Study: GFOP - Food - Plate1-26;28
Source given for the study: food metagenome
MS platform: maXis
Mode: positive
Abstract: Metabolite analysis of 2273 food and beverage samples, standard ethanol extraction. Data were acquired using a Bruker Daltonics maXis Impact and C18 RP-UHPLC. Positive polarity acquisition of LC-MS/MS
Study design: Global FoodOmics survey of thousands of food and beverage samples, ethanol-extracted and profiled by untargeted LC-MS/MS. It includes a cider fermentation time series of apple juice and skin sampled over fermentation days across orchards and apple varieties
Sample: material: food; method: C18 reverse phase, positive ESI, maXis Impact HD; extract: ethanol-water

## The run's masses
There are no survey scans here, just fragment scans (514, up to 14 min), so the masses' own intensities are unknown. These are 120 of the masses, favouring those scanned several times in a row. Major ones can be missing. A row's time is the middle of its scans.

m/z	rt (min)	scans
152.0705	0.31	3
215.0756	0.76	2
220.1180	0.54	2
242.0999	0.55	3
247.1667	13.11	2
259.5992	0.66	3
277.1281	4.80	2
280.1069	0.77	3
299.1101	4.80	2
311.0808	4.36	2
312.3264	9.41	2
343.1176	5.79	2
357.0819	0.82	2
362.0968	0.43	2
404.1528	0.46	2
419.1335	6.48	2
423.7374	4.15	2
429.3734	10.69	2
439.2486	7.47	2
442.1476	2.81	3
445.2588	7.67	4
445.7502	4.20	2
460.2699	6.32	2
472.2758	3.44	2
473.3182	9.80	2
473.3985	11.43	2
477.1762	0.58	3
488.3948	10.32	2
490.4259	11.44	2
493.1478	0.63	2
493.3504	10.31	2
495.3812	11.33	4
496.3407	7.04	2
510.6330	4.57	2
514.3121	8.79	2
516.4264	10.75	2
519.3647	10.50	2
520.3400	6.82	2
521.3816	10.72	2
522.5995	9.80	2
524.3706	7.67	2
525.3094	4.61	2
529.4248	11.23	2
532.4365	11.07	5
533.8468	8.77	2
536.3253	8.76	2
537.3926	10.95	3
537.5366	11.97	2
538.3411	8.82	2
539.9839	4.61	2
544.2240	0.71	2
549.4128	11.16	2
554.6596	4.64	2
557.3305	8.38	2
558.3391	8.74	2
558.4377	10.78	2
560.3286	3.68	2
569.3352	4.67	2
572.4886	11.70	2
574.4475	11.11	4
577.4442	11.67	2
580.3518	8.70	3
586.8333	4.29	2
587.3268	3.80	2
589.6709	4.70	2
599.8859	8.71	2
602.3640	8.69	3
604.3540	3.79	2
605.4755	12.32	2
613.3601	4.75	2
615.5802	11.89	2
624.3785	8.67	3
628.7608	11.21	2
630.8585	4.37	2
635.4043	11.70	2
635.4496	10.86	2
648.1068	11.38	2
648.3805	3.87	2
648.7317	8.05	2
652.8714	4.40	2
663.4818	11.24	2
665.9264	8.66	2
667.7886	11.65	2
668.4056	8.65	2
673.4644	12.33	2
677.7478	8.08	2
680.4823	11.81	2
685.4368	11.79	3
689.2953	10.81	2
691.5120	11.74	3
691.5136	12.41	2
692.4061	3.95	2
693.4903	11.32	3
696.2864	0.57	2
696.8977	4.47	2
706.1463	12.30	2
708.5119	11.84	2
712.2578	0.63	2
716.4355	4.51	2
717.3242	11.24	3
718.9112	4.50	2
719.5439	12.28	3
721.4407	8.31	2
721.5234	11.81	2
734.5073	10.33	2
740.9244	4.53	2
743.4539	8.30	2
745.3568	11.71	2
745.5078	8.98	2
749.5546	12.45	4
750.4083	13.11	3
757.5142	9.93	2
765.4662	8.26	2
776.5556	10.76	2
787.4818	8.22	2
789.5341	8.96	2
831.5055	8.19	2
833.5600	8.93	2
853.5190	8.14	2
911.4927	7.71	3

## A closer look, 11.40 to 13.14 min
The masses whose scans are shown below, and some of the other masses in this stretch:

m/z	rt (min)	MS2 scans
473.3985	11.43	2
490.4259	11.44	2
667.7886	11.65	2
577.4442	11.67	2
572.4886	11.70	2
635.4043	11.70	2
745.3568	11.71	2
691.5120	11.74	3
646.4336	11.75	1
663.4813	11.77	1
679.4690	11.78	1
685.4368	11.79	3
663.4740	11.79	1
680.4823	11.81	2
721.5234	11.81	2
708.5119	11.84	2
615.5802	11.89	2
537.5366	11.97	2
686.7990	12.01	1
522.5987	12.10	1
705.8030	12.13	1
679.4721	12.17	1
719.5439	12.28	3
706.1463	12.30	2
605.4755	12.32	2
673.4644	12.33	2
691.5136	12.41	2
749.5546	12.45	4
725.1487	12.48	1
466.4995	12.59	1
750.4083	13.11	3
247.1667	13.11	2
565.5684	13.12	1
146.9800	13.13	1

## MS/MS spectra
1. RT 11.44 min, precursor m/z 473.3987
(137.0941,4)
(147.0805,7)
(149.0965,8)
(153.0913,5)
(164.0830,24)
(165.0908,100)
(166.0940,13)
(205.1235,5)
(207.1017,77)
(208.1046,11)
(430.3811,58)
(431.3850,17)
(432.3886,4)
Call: Level 3: C31H52O3 | [M+H]+ | alpha-TOCHOPHERYL ACETATE or isomer | C1(C)(CCCC(C)CCCC(C)CCCC(C)C)CCc2c(C)c(OC(C)=O)c(C)c(C)c2O1 Branching and double-bond position are not determined by this spectrum. Class: Prenol lipids.
Peaks: 207.1017 C12H15O3+; 165.0908 C10H13O2+; 153.0913 C9H13O2+; 149.0965 C10H13O+; 147.0805 C10H11O+

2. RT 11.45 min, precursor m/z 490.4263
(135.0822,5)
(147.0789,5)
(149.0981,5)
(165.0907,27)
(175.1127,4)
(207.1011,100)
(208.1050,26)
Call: Comes out with scan 1, and together they fit one molecule, C31H52O3, as [M+H]+ there and [M+NH4]+ here. [M+NH4]+ of C31H52O3; a weak lead is alpha-TOCHOPHERYL ACETATE, CC(=O)Oc1c(C)c(C)c2c(c1C)CCC(C)(CCCC(C)CCCC(C)CCCC(C)C)O2 or something close to it. This ion alone may not settle the call. (p = 0.51).
Peaks: 207.1011 C12H15O3+; 165.0907 C10H13O2+

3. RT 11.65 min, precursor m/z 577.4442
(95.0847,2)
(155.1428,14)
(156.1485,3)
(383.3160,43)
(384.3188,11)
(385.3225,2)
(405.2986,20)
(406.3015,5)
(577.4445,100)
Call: Best ion formula, uncertain: C33H62NaO6+.
Peaks: 577.4445 C33H62NaO6+ (precursor); 383.3160 C23H43O4+; 155.1428 C10H19O+; 95.0847 C7H11+

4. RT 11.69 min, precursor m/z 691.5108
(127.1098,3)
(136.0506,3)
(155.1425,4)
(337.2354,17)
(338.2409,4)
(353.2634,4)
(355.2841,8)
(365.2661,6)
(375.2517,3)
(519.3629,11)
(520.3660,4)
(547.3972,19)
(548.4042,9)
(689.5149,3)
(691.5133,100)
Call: Likely formula C39H72O8 ([M+Na]+, ion C39H72NaO8+). (p = 0.81).
Possible structures for C39H72O8 [M+Na]+ (probability): CCCCCCCCCC(=O)OCCCCCCCC(=O)OCC(COC(=O)CCCCCCC)OC(=O)CCCCCCCCC (in silico) 11%; something else 89%
Peaks: 691.5133 C39H72NaO8+ (precursor); 547.3972 C31H56NaO6+; 519.3629 C29H52NaO6+; 375.2517 C23H35O4+; 365.2661 C20H38NaO4+; 355.2841 C21H39O4+; 155.1425 C10H19O+

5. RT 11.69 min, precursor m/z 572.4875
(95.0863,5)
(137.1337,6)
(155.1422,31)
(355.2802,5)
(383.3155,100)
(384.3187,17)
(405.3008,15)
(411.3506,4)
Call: Level 3: TG 30:0 | C33H62O6 | [M+NH4]+. Sum composition; the individual chains are not resolved.
Peaks: 383.3155 C23H43O4+; 155.1422 C10H19O+; 95.0863 C7H11+

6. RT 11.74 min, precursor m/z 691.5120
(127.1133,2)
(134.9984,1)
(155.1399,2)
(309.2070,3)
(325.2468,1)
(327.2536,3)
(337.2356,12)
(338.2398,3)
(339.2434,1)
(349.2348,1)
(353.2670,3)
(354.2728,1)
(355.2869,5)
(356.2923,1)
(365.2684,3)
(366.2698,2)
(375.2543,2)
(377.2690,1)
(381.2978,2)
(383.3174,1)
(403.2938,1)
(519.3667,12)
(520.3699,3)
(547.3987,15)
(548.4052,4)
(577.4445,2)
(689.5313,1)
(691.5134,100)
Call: Likely formula C39H72O8 ([M+Na]+, ion C39H72NaO8+). (p = 0.81).
Possible structures for C39H72O8 [M+Na]+ (probability): CCCCCCCCCC(=O)OCCCCCCCC(=O)OCC(COC(=O)CCCCCCC)OC(=O)CCCCCCCCC (in silico) 11%; something else 89%
Peaks: 691.5134 C39H72NaO8+ (precursor); 519.3667 C29H52NaO6+; 377.2690 C23H37O4+; 365.2684 C22H37O4+; 349.2348 C19H34NaO4+; 327.2536 C19H35O4+

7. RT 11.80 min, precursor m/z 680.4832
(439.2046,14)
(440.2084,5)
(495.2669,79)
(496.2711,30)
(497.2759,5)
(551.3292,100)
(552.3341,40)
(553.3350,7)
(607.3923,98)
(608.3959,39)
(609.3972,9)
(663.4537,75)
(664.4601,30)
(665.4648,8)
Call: [M+NH4]+ of C42H63O4P, probably Tris(2,4-di-tert-butylphenyl)phosphate, CC(C)(C)c1ccc(OP(=O)(Oc2ccc(C(C)(C)C)cc2C(C)(C)C)Oc2ccc(C(C)(C)C)cc2C(C)(C)C)c(C(C)(C)C)c1. (p = 0.80). Likely class: Organic phosphoric acids and derivatives.
Possible structures for C42H63O4P [M+NH4]+ (probability): Tris(2,4-di-tert-butylphenyl)phosphate, CC(C)(C)c1ccc(OP(=O)(Oc2ccc(C(C)(C)C)cc2C(C)(C)C)Oc2ccc(C(C)(C)C)cc2C(C)(C)C)c(C(C)(C)C)c1 80%; something else 20%
Peaks: 663.4537 C42H64O4P+ (NH3 lost); 607.3923 C38H56O4P+ (C4H11N lost); 551.3292 C34H48O4P+; 495.2669 C30H40O4P+

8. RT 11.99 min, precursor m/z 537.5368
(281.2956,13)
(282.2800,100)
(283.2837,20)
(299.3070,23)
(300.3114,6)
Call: Ion formula C34H69N2O2+; adduct and structure open. A better scan would help confirm this.

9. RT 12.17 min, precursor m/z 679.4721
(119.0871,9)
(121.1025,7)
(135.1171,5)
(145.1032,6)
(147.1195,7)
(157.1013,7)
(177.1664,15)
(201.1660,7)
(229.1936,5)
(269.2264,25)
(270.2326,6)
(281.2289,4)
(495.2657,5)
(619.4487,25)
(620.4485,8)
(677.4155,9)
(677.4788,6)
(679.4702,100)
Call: Mass differences fit C2H4O2 to 619.4487. Small ions: 157.1013 C12H13+, 135.1171 C10H15+. No formula scored well. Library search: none.

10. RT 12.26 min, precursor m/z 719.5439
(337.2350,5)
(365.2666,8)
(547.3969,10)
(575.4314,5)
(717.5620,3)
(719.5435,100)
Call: Likely formula C41H76O8 ([M+Na]+, ion C41H76NaO8+). (p = 0.88).
Peaks: 719.5435 C41H76NaO8+ (precursor); 547.3969 C31H56NaO6+; 337.2350 C18H34NaO4+

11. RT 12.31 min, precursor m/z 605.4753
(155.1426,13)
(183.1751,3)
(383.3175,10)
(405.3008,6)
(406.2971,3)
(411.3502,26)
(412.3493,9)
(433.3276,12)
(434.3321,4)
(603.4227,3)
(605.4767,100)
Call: Ion formula C35H66NaO6+; adduct and structure open. A better scan would help confirm this.

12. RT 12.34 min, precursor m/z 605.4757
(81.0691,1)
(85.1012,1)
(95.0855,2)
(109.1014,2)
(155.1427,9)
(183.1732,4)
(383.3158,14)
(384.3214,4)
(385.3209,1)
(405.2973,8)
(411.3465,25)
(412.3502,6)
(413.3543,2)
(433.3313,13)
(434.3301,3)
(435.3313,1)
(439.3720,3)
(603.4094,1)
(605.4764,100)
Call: Best ion formula, uncertain: C35H66NaO6+.
Peaks: 605.4764 C35H66NaO6+ (precursor); 411.3465 C25H47O4+; 405.2973 C23H42NaO4+; 383.3158 C23H43O4+; 183.1732 C12H23O+; 155.1427 C10H19O+; 109.1014 C8H13+; 95.0855 C7H11+; 85.1012 C6H13+; 81.0691 C6H9+

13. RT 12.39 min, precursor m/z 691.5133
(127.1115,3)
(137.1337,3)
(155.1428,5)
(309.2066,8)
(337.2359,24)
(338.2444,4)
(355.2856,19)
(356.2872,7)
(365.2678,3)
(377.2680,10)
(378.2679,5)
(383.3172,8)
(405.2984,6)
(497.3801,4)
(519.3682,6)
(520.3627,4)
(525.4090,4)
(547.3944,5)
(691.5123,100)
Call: Likely formula C39H72O8 ([M+Na]+, ion C39H72NaO8+). A better scan would help confirm this. (p = 0.78).
Peaks: 691.5123 C39H72NaO8+ (precursor); 547.3944 C31H56NaO6+; 497.3801 C27H54NaO6+; 377.2680 C23H37O4+; 365.2678 C22H37O4+; 338.2444 C20H34O4+•; 337.2359 C20H33O4+; 309.2066 C18H29O4+; 155.1428 C10H19O+; 127.1115 C8H15O+

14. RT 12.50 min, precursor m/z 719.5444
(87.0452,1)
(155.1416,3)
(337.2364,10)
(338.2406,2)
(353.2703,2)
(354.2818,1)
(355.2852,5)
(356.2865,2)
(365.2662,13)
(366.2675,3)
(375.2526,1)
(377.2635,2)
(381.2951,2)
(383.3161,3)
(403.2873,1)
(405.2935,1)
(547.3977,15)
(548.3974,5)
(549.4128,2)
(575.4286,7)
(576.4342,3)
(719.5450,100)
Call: Likely formula C41H76O8 ([M+Na]+, ion C41H76NaO8+). (p = 0.91).
Peaks: 719.5450 C41H76NaO8+ (precursor); 575.4286 C33H60NaO6+; 547.3977 C31H56NaO6+; 383.3161 C23H43O4+; 375.2526 C23H35O4+; 365.2662 C20H38NaO4+; 337.2364 C20H33O4+

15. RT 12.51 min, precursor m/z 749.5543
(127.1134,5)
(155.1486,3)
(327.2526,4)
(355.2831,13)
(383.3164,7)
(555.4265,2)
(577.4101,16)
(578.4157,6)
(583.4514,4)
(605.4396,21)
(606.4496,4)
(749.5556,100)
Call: Formula candidates: C44H77O9+ 0.16. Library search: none.

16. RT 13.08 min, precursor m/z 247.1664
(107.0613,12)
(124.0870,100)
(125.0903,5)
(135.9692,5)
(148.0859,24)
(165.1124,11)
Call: Best ion formula, uncertain: C12H19N6+. (p = 0.74).
Peaks: 165.1124 C8H13N4+ (C4H6N2 lost); 148.0859 C8H10N3+ (C4H9N3 lost); 124.0870 C6H10N3+

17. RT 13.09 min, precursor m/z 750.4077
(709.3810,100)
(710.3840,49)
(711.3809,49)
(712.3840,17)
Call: Formula candidates: C39H60NO13+ 0.19. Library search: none.

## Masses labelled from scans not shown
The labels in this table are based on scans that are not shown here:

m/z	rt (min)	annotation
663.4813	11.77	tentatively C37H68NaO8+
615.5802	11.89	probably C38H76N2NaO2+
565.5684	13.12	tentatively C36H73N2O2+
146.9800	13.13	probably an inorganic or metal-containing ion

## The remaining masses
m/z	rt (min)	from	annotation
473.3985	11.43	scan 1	tentatively alpha-TOCHOPHERYL ACETATE or an isomer, C31H52O3 [M+H]+
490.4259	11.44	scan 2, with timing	probably [M+NH4]+ of the molecule that gives 473.3985 (tentatively alpha-TOCHOPHERYL ACETATE or an isomer)
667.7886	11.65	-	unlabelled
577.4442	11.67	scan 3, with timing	probably [M+Na]+ of the molecule that gives 572.4886 (TG 30:0)
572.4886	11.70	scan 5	TG 30:0, C33H62O6 [M+NH4]+
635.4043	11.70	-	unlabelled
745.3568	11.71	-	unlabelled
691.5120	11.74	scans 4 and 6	probably C39H72O8 [M+Na]+
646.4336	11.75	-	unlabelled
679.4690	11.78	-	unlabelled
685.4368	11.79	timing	probably [M+Na]+ of the molecule that gives 680.4823 (likely Tris(2,4-di-tert-butylphenyl)phosphate), usually a lab contaminant
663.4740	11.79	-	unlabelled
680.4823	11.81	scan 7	likely Tris(2,4-di-tert-butylphenyl)phosphate, C42H63O4P [M+NH4]+, usually a lab contaminant
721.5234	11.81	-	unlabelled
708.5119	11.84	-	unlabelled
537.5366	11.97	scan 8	probably C34H69N2O2+
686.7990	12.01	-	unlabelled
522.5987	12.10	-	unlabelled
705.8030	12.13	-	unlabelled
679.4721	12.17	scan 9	unlabelled
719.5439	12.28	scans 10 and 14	probably C41H76O8 [M+Na]+
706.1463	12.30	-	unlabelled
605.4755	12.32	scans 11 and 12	probably C35H66NaO6+
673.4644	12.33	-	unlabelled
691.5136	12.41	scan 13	probably C39H72O8 [M+Na]+
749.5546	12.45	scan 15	unlabelled
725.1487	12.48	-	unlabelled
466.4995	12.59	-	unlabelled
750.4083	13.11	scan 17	unlabelled
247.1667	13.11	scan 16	tentatively C12H19N6+

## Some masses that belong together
- At 11.43 min, 2 masses probably come from one molecule, tentatively alpha-TOCHOPHERYL ACETATE or an isomer (C31H52O3): 473.3985 [M+H]+ and 490.4259 [M+NH4]+.
- At 11.70 min, 2 masses probably come from one molecule, TG 30:0 (C33H62O6): 572.4886 [M+NH4]+ and 577.4442 [M+Na]+.
- At 11.81 min, 2 masses probably come from one molecule, likely Tris(2,4-di-tert-butylphenyl)phosphate (C42H63O4P), usually a lab contaminant: 680.4823 [M+NH4]+ and 685.4368 [M+Na]+.